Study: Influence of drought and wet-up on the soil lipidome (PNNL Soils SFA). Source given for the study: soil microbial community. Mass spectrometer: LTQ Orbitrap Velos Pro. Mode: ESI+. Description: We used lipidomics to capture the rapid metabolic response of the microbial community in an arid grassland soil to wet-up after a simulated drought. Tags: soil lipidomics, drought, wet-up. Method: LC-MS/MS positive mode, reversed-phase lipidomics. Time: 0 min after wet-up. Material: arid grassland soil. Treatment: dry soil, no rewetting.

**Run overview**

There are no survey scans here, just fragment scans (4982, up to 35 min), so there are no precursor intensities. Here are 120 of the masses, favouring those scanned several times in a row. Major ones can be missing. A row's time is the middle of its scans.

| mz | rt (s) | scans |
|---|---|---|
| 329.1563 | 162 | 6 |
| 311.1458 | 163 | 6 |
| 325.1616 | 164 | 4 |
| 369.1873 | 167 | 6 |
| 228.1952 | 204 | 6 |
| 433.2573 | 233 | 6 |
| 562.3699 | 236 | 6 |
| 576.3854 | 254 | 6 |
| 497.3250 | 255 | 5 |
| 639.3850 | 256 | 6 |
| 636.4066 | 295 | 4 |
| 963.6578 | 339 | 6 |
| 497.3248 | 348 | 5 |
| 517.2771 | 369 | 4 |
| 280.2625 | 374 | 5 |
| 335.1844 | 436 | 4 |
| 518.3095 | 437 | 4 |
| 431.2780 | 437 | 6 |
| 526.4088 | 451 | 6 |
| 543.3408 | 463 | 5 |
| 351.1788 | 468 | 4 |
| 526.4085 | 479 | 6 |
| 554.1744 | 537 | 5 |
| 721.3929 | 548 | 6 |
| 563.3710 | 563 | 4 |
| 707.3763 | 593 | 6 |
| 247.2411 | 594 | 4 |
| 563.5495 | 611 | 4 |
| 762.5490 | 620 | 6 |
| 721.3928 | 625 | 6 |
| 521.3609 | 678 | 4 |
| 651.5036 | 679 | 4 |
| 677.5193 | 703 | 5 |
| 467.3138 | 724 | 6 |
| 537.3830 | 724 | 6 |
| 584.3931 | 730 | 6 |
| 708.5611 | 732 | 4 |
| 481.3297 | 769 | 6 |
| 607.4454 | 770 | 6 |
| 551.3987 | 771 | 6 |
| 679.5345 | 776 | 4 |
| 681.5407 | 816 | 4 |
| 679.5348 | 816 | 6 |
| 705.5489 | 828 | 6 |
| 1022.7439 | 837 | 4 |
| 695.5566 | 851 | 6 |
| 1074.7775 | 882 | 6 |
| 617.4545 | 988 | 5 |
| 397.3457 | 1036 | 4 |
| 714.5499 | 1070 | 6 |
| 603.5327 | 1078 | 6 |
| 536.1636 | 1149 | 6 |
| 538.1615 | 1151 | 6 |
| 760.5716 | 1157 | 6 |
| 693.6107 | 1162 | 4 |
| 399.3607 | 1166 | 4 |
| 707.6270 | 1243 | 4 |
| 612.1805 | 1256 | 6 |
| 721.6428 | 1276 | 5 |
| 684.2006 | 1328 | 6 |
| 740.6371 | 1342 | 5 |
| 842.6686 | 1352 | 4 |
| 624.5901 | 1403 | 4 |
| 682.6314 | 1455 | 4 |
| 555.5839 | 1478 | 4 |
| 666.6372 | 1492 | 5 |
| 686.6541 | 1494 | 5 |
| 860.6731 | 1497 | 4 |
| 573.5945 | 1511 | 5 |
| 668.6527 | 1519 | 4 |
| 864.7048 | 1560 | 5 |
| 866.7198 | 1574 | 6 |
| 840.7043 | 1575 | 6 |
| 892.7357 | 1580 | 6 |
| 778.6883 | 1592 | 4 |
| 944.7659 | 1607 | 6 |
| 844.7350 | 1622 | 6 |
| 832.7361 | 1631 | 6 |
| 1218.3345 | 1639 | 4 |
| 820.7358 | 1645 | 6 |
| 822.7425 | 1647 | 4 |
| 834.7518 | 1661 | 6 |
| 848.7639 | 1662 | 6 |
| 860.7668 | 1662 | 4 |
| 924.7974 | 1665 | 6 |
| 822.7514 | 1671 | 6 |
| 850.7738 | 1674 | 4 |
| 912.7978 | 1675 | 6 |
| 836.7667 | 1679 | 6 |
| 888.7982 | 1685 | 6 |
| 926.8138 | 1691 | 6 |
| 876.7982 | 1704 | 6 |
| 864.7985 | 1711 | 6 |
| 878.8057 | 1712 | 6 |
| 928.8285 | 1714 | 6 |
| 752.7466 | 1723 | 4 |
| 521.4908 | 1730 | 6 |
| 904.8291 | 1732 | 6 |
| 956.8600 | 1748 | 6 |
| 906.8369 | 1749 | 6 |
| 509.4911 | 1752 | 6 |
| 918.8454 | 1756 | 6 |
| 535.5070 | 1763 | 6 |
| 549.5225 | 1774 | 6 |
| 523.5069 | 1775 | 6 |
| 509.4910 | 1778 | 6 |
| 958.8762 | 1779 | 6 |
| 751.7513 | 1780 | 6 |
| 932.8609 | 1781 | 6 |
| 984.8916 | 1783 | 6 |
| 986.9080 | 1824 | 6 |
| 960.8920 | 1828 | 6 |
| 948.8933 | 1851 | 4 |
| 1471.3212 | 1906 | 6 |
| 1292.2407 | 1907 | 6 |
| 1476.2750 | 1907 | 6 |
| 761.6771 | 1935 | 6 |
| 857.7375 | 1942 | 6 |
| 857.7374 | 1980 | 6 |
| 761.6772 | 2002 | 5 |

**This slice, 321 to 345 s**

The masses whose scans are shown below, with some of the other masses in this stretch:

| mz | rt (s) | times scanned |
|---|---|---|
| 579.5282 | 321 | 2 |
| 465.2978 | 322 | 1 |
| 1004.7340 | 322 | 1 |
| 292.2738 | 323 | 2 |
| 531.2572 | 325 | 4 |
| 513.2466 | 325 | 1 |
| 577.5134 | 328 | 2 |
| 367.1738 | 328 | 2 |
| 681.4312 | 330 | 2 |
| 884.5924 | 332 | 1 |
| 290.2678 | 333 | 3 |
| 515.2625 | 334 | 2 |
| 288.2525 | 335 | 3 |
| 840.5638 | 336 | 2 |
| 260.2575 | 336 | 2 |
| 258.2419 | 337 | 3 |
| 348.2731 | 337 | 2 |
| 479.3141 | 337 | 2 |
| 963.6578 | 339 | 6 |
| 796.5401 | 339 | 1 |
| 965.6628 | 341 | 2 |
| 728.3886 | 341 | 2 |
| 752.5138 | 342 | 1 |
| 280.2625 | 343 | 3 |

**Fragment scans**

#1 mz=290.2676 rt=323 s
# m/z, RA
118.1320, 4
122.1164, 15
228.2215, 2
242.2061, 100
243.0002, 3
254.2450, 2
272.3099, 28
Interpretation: Ion formula probably C16H36NO3+. A better scan would help confirm this. Some main peaks are unassigned, so the spectrum may be mixed.

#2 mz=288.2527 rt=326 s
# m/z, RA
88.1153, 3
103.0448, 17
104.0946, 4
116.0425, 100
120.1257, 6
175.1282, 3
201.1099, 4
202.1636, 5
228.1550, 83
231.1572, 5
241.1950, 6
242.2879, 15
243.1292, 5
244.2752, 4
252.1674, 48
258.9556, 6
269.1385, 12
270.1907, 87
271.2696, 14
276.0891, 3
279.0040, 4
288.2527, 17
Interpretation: Ion formula probably C16H34NO3+. Some main peaks are unassigned, so the spectrum may be mixed.

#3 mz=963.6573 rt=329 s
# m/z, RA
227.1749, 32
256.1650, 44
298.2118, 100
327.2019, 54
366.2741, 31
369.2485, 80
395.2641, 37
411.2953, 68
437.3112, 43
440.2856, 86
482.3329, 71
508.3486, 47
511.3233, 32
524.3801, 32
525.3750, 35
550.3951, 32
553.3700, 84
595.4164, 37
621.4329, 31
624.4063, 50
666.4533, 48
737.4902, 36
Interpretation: Likely formula C24H43N5O5 ([2M+H]+, ion C48H87N10O10+). This ion alone may not settle the call. (p = 0.70).
Fragment ions: m/z 227.1749 C12H23N2O2+; m/z 256.1650 C12H22N3O3+; m/z 298.2118 C15H28N3O3+; m/z 366.2741 C20H36N3O3+

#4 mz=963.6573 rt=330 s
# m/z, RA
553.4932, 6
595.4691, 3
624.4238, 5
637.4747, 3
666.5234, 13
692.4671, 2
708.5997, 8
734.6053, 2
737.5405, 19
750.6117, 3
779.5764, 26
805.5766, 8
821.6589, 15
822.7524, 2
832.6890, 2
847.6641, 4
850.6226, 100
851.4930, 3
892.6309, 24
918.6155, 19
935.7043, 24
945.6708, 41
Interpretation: Ion formula probably C48H87N10O10+. This ion alone may not settle the call. (p = 0.64).
Fragment ions: m/z 918.6155 C47H82N8O10+•

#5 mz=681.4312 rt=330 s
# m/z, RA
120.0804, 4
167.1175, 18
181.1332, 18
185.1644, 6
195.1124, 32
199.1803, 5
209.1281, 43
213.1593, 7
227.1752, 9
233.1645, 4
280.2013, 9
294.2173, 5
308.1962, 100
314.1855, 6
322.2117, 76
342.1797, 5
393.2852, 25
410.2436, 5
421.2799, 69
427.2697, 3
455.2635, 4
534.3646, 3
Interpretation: Ion formula probably C37H57N6O6+. (p = 0.61).
Fragment ions: m/z 120.0804 C8H10N+; m/z 167.1175 C9H15N2O+; m/z 181.1332 C10H17N2O+; m/z 185.1644 C10H21N2O+; m/z 195.1124 C10H15N2O2+; m/z 199.1803 C11H23N2O+; m/z 209.1281 C11H17N2O2+; m/z 213.1593 C11H21N2O2+; m/z 227.1752 C12H23N2O2+; m/z 280.2013 C15H26N3O2+; m/z 294.2173 C16H28N3O2+; m/z 308.1962 C16H26N3O3+; m/z 314.1855 C18H24N3O2+; m/z 322.2117 C17H28N3O3+; m/z 342.1797 C19H24N3O3+; m/z 393.2852 C21H37N4O3+; m/z 421.2799 C22H37N4O4+; m/z 455.2635 C25H35N4O4+

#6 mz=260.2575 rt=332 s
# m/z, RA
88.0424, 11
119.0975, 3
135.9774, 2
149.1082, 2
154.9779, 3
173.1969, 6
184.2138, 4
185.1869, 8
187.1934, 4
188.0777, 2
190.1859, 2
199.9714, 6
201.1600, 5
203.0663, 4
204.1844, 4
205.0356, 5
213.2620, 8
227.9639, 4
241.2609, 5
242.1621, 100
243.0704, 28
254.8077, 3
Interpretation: Ion formula probably C15H34NO2+. A better scan would help confirm this. Some main peaks are unassigned, so the spectrum may be mixed.

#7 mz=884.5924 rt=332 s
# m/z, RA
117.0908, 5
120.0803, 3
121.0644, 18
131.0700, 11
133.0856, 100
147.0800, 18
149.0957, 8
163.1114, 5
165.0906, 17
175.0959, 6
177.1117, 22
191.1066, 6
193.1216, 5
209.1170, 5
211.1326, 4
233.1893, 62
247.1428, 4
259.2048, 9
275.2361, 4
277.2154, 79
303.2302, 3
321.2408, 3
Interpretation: Likely formula C44H82O16 ([M+NH4]+, ion C44H86NO16+). (p = 0.72).
Ranked candidates for C44H82O16 [M+NH4]+: CC(C)(C)CC(C)(C)c1ccc(OCCOCCOCCOCCOCCOCCOCCOCCOCCOCCOCCOCCOCCOCCOCCO)cc1, p=42%; CCCCCCCCc1ccc(OCCOCCOCCOCCOCCOCCOCCOCCOCCOCCOCCOCCOCCOCCOCCO)cc1, p=12%; other, p=46%
Fragment ions: m/z 117.0908 C6H13O2+; m/z 121.0644 C8H9O+; m/z 131.0700 C6H11O3+; m/z 133.0856 C6H13O3+; m/z 147.0800 C10H11O+; m/z 149.0957 C10H13O+; m/z 163.1114 C11H15O+; m/z 165.0906 C10H13O2+; m/z 175.0959 C8H15O4+; m/z 177.1117 C8H17O4+; m/z 191.1066 C12H15O2+; m/z 193.1216 C12H17O2+; m/z 209.1170 C12H17O3+; m/z 233.1893 C16H25O+; m/z 259.2048 C18H27O+; m/z 275.2361 C19H31O+; m/z 277.2154 C18H29O2+

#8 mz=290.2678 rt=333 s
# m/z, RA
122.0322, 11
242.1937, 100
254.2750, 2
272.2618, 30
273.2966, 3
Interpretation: Ion formula probably C16H36NO3+. A better scan would help confirm this. Some main peaks are unassigned, so the spectrum may be mixed.

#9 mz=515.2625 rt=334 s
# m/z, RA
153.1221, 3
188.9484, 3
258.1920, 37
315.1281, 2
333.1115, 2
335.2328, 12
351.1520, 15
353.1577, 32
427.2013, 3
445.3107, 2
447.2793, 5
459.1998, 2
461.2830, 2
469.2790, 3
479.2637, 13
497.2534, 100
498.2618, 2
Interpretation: [M+H]+ of C29H38O8; best candidate, uncertain: Lucidenic acid D, CC(=O)OC1C(=O)C2=C(C(=O)CC3C(C)(C)C(=O)CCC23C)C2(C)C(=O)CC(C(C)CCC(=O)O)C12C. (p = 0.68).
Ranked candidates for C29H38O8 [M+H]+: Lucidenic acid D, CC(=O)OC1C(=O)C2=C(C(=O)CC3C(C)(C)C(=O)CCC23C)C2(C)C(=O)CC(C(C)CCC(=O)O)C12C, p=68%; other, p=32%
Fragment ions: m/z 353.1577 C18H25O7+ (loss of C11H14O); m/z 497.2534 C29H37O7+ (loss of H2O)

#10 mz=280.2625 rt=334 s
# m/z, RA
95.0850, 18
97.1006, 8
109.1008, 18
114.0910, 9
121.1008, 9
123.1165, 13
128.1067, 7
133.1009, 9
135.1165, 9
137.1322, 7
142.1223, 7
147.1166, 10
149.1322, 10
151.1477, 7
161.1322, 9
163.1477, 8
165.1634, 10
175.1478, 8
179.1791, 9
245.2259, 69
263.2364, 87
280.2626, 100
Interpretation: Tentatively the lipid FA 18:2 amide (C18H33NO, [M+H]+). (p = 0.61).
Fragment ions: m/z 95.0850 C7H11+ (loss of C11H23NO); m/z 97.1006 C7H13+ (loss of C11H21NO); m/z 109.1008 C8H13+ (loss of C10H21NO); m/z 114.0910 C6H12NO+ (loss of C12H22); m/z 121.1008 C9H13+ (loss of C9H21NO); m/z 123.1165 C9H15+ (loss of C9H19NO); m/z 128.1067 C7H14NO+ (loss of C11H20); m/z 133.1009 C10H13+; m/z 135.1165 C10H15+ (loss of C8H19NO); m/z 137.1322 C10H17+ (loss of C8H17NO); m/z 142.1223 C8H16NO+ (loss of C10H18); m/z 147.1166 C11H15+; m/z 149.1322 C11H17+ (loss of C7H17NO); m/z 151.1477 C11H19+ (loss of C7H15NO); m/z 163.1477 C12H19+ (loss of C6H15NO); m/z 165.1634 C12H21+ (loss of C6H13NO); m/z 179.1791 C13H23+ (loss of C5H11NO); m/z 245.2259 C18H29+ (loss of H2O + NH3); m/z 263.2364 C18H31O+ (loss of NH3); m/z 280.2626 C18H34NO+ (precursor)

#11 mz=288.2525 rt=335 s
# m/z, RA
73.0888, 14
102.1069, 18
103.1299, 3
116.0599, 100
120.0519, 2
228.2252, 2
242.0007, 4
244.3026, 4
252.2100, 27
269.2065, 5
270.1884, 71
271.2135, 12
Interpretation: Ion formula probably C16H34NO3+. Some main peaks are unassigned, so the spectrum may be mixed.

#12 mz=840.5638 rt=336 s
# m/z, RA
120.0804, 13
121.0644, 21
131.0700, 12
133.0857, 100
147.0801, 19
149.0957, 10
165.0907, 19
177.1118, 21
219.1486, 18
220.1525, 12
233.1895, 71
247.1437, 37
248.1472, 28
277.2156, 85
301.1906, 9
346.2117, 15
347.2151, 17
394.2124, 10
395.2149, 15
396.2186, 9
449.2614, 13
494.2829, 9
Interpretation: Likely formula C42H78O15 ([M+NH4]+, ion C42H82NO15+). A better scan would help confirm this. (p = 0.83).
Ranked candidates for C42H78O15 [M+NH4]+: Triton X-100.14, CC(C)(C)CC(C)(C)c1ccc(OCCOCCOCCOCCOCCOCCOCCOCCOCCOCCOCCOCCOCCOCCO)cc1, p=36%; CCCCCCCCc1ccc(OCCOCCOCCOCCOCCOCCOCCOCCOCCOCCOCCOCCOCCOCCO)cc1, p=12%; other, p=52%
Fragment ions: m/z 121.0644 C8H9O+; m/z 131.0700 C6H11O3+; m/z 133.0857 C6H13O3+; m/z 147.0801 C10H11O+; m/z 149.0957 C10H13O+; m/z 165.0907 C10H13O2+; m/z 177.1118 C8H17O4+; m/z 233.1895 C16H25O+; m/z 277.2156 C18H29O2+; m/z 346.2117 C21H30O4+•; m/z 394.2124 C25H30O4+•

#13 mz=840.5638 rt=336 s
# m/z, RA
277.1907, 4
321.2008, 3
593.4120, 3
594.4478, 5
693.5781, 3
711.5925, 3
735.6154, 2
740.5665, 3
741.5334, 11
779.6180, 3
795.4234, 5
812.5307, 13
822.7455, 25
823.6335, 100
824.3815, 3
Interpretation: Ion formula probably C42H82NO15+. A better scan would help confirm this. Some main peaks are unassigned, so the spectrum may be mixed.

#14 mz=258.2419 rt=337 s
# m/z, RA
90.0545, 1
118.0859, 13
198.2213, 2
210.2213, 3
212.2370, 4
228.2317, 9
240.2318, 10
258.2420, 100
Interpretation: Composition C15H32NO2+; not identified further. (p = 1.00).
Fragment ions: m/z 90.0545 C3H8NO2+ (loss of C12H24); m/z 118.0859 C5H12NO2+ (loss of C10H20); m/z 198.2213 C13H28N+ (loss of C2H4O2); m/z 210.2213 C14H28N+ (loss of CH4O2); m/z 212.2370 C14H30N+ (loss of CH2O2); m/z 228.2317 C14H30NO+ (loss of CH2O); m/z 240.2318 C15H30NO+ (loss of H2O); m/z 258.2420 C15H32NO2+ (precursor)

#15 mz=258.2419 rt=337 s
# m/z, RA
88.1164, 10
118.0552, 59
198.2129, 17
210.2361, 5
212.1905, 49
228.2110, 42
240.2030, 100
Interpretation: Ion formula probably C15H32NO2+. Some main peaks are unassigned, so the spectrum may be mixed.

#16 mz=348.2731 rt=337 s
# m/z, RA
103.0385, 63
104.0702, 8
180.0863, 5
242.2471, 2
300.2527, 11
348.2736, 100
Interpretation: Ion formula probably C18H38NO5+. (p = 0.50).
Fragment ions: m/z 103.0385 C4H7O3+; m/z 104.0702 C4H10NO2+; m/z 180.0863 C6H14NO5+ (loss of C12H24); m/z 300.2527 C17H34NO3+ (loss of CH4O2); m/z 348.2736 C18H38NO5+ (precursor)

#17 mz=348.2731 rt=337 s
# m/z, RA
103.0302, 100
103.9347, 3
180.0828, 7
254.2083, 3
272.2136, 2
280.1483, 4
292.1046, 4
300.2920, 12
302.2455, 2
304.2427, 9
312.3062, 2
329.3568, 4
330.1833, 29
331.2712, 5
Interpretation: Ion formula probably C18H38NO5+. A better scan would help confirm this. Some main peaks are unassigned, so the spectrum may be mixed.

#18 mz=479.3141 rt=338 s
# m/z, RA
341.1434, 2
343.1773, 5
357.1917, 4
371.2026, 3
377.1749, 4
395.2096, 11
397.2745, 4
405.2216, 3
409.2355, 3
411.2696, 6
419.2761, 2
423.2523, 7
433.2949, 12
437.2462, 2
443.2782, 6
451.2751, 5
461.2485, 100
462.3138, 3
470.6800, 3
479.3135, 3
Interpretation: Ion formula probably C31H43O4+. This ion alone may not settle the call. Some main peaks are unassigned, so the spectrum may be mixed.

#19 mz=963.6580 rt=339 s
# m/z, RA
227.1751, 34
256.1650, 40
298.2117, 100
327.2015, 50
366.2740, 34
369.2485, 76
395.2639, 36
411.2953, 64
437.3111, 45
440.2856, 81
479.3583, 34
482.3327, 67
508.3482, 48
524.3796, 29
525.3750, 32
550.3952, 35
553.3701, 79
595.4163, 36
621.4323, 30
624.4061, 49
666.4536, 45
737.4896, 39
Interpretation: Likely formula C24H43N5O5 ([2M+H]+, ion C48H87N10O10+). This ion alone may not settle the call. (p = 0.81).
Fragment ions: m/z 227.1751 C12H23N2O2+; m/z 256.1650 C12H22N3O3+; m/z 298.2117 C15H28N3O3+; m/z 366.2740 C20H36N3O3+

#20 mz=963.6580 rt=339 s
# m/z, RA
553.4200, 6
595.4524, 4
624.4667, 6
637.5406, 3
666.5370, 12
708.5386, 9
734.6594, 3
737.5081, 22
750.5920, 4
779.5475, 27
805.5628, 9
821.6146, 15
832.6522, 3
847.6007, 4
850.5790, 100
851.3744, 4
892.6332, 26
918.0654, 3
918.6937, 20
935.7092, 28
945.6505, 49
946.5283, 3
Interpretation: Likely formula C24H43N5O5 ([2M+H]+, ion C48H87N10O10+). This ion alone may not settle the call. (p = 0.76).
Fragment ions: m/z 821.6146 C38H81N10O9+ (loss of C10H6O); m/z 847.6007 C44H79N8O8+ (loss of C4H8N2O2); m/z 850.5790 C47H76N7O7+; m/z 945.6505 C48H85N10O9+ (loss of H2O)

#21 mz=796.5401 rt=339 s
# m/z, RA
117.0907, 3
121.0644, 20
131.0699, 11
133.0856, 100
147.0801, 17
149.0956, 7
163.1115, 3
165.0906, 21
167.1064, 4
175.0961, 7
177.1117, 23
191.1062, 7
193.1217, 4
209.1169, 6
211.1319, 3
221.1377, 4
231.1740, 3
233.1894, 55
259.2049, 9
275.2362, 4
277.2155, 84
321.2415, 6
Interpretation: Likely formula C40H74O14 ([M+NH4]+, ion C40H78NO14+). (p = 0.92).
Ranked candidates for C40H74O14 [M+NH4]+: Triton X-100.13, CC(C)(C)CC(C)(C)c1ccc(OCCOCCOCCOCCOCCOCCOCCOCCOCCOCCOCCOCCOCCO)cc1, p=46%; CCCCCCCCc1ccc(OCCOCCOCCOCCOCCOCCOCCOCCOCCOCCOCCOCCOCCO)cc1, p=13%; other, p=41%
Fragment ions: m/z 121.0644 C8H9O+; m/z 131.0699 C6H11O3+; m/z 133.0856 C6H13O3+; m/z 147.0801 C10H11O+; m/z 149.0956 C10H13O+; m/z 165.0906 C10H13O2+; m/z 175.0961 C8H15O4+; m/z 177.1117 C8H17O4+; m/z 191.1062 C12H15O2+; m/z 193.1217 C12H17O2+; m/z 209.1169 C12H17O3+; m/z 233.1894 C16H25O+; m/z 259.2049 C18H27O+; m/z 275.2362 C19H31O+; m/z 277.2155 C18H29O2+; m/z 321.2415 C20H33O3+

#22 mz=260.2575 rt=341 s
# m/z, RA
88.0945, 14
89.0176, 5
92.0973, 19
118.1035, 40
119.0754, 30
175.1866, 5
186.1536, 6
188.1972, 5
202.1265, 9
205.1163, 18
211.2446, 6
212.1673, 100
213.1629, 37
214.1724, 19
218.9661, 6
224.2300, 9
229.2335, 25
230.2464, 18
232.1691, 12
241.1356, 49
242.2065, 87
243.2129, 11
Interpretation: Ion formula probably C15H34NO2+. Some main peaks are unassigned, so the spectrum may be mixed.

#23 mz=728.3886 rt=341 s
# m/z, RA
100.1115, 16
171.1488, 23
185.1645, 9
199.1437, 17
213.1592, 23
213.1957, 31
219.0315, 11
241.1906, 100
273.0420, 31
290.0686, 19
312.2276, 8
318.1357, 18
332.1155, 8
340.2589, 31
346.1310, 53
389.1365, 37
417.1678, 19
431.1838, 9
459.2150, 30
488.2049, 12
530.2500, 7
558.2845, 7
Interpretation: By mass alone: 171.1488 C9H19N2O+, 100.1115 C6H14N+. Formula: undetermined. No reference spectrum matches.

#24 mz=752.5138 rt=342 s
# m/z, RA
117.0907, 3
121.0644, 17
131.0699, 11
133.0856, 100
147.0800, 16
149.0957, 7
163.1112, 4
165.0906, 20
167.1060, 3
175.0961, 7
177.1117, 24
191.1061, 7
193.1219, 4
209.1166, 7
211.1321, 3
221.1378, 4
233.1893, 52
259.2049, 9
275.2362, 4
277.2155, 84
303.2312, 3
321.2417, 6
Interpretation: [M+NH4]+ of C38H70O13; a weak lead is CC(C)(C)CC(C)(C)c1ccc(OCCOCCOCCOCCOCCOCCOCCOCCOCCOCCOCCOCCO)cc1 or something close to it. (p = 0.51).
Ranked candidates for C38H70O13 [M+NH4]+: CC(C)(C)CC(C)(C)c1ccc(OCCOCCOCCOCCOCCOCCOCCOCCOCCOCCOCCOCCO)cc1, p=42%; CCCCCCCCc1ccc(OCCOCCOCCOCCOCCOCCOCCOCCOCCOCCOCCOCCO)cc1, p=17%; other, p=41%
Fragment ions: m/z 121.0644 C8H9O+; m/z 131.0699 C6H11O3+; m/z 133.0856 C6H13O3+; m/z 147.0800 C10H11O+; m/z 149.0957 C10H13O+; m/z 165.0906 C10H13O2+; m/z 175.0961 C8H15O4+; m/z 177.1117 C8H17O4+; m/z 191.1061 C12H15O2+; m/z 209.1166 C12H17O3+; m/z 233.1893 C16H25O+; m/z 259.2049 C18H27O+; m/z 275.2362 C19H31O+; m/z 277.2155 C18H29O2+; m/z 321.2417 C20H33O3+

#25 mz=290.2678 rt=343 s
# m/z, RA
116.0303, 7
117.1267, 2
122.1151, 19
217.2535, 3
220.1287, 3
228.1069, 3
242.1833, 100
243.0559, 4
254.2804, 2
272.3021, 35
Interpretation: Ion formula probably C16H36NO3+. A better scan would help confirm this. Some main peaks are unassigned, so the spectrum may be mixed.

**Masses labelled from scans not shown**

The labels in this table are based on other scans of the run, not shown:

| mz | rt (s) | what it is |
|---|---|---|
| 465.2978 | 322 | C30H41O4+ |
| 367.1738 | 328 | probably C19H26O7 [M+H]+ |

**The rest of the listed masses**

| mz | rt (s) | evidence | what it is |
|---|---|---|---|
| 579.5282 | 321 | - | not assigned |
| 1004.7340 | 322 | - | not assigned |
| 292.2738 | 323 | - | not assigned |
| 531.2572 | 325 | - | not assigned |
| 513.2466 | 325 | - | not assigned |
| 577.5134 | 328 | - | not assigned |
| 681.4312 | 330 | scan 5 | tentatively C37H57N6O6+ |
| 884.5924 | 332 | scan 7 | probably C44H82O16 [M+NH4]+ |
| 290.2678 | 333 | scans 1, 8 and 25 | tentatively C16H36NO3+ (the spectrum may be mixed) |
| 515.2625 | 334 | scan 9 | tentatively Lucidenic acid D, C29H38O8 [M+H]+ |
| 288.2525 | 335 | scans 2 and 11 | tentatively C16H34NO3+ (the spectrum may be mixed) |
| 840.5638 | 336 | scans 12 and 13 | probably C42H78O15 [M+NH4]+ |
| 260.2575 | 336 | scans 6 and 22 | tentatively C15H34NO2+ (the spectrum may be mixed) |
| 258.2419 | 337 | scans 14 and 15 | C15H32NO2+ |
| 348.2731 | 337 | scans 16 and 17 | tentatively C18H38NO5+ |
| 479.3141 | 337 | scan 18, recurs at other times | tentatively C31H43O4+ (the spectrum may be mixed) (perhaps background, or a peak's tail) |
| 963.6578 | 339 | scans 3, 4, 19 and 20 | probably C24H43N5O5 [2M+H]+ |
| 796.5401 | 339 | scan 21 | probably C40H74O14 [M+NH4]+ |
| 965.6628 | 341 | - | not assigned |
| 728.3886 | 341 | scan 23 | not assigned |
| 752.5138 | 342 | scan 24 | tentatively CC(C)(C)CC(C)(C)c1ccc(OCCOCCOCCOCCOCCOCCOCCOCCOCCOCCOCCOCCO)cc1 or an isomer, C38H70O13 [M+NH4]+, usually a lab contaminant |
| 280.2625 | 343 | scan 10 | tentatively FA 18:2 amide, C18H33NO [M+H]+, usually a lab contaminant |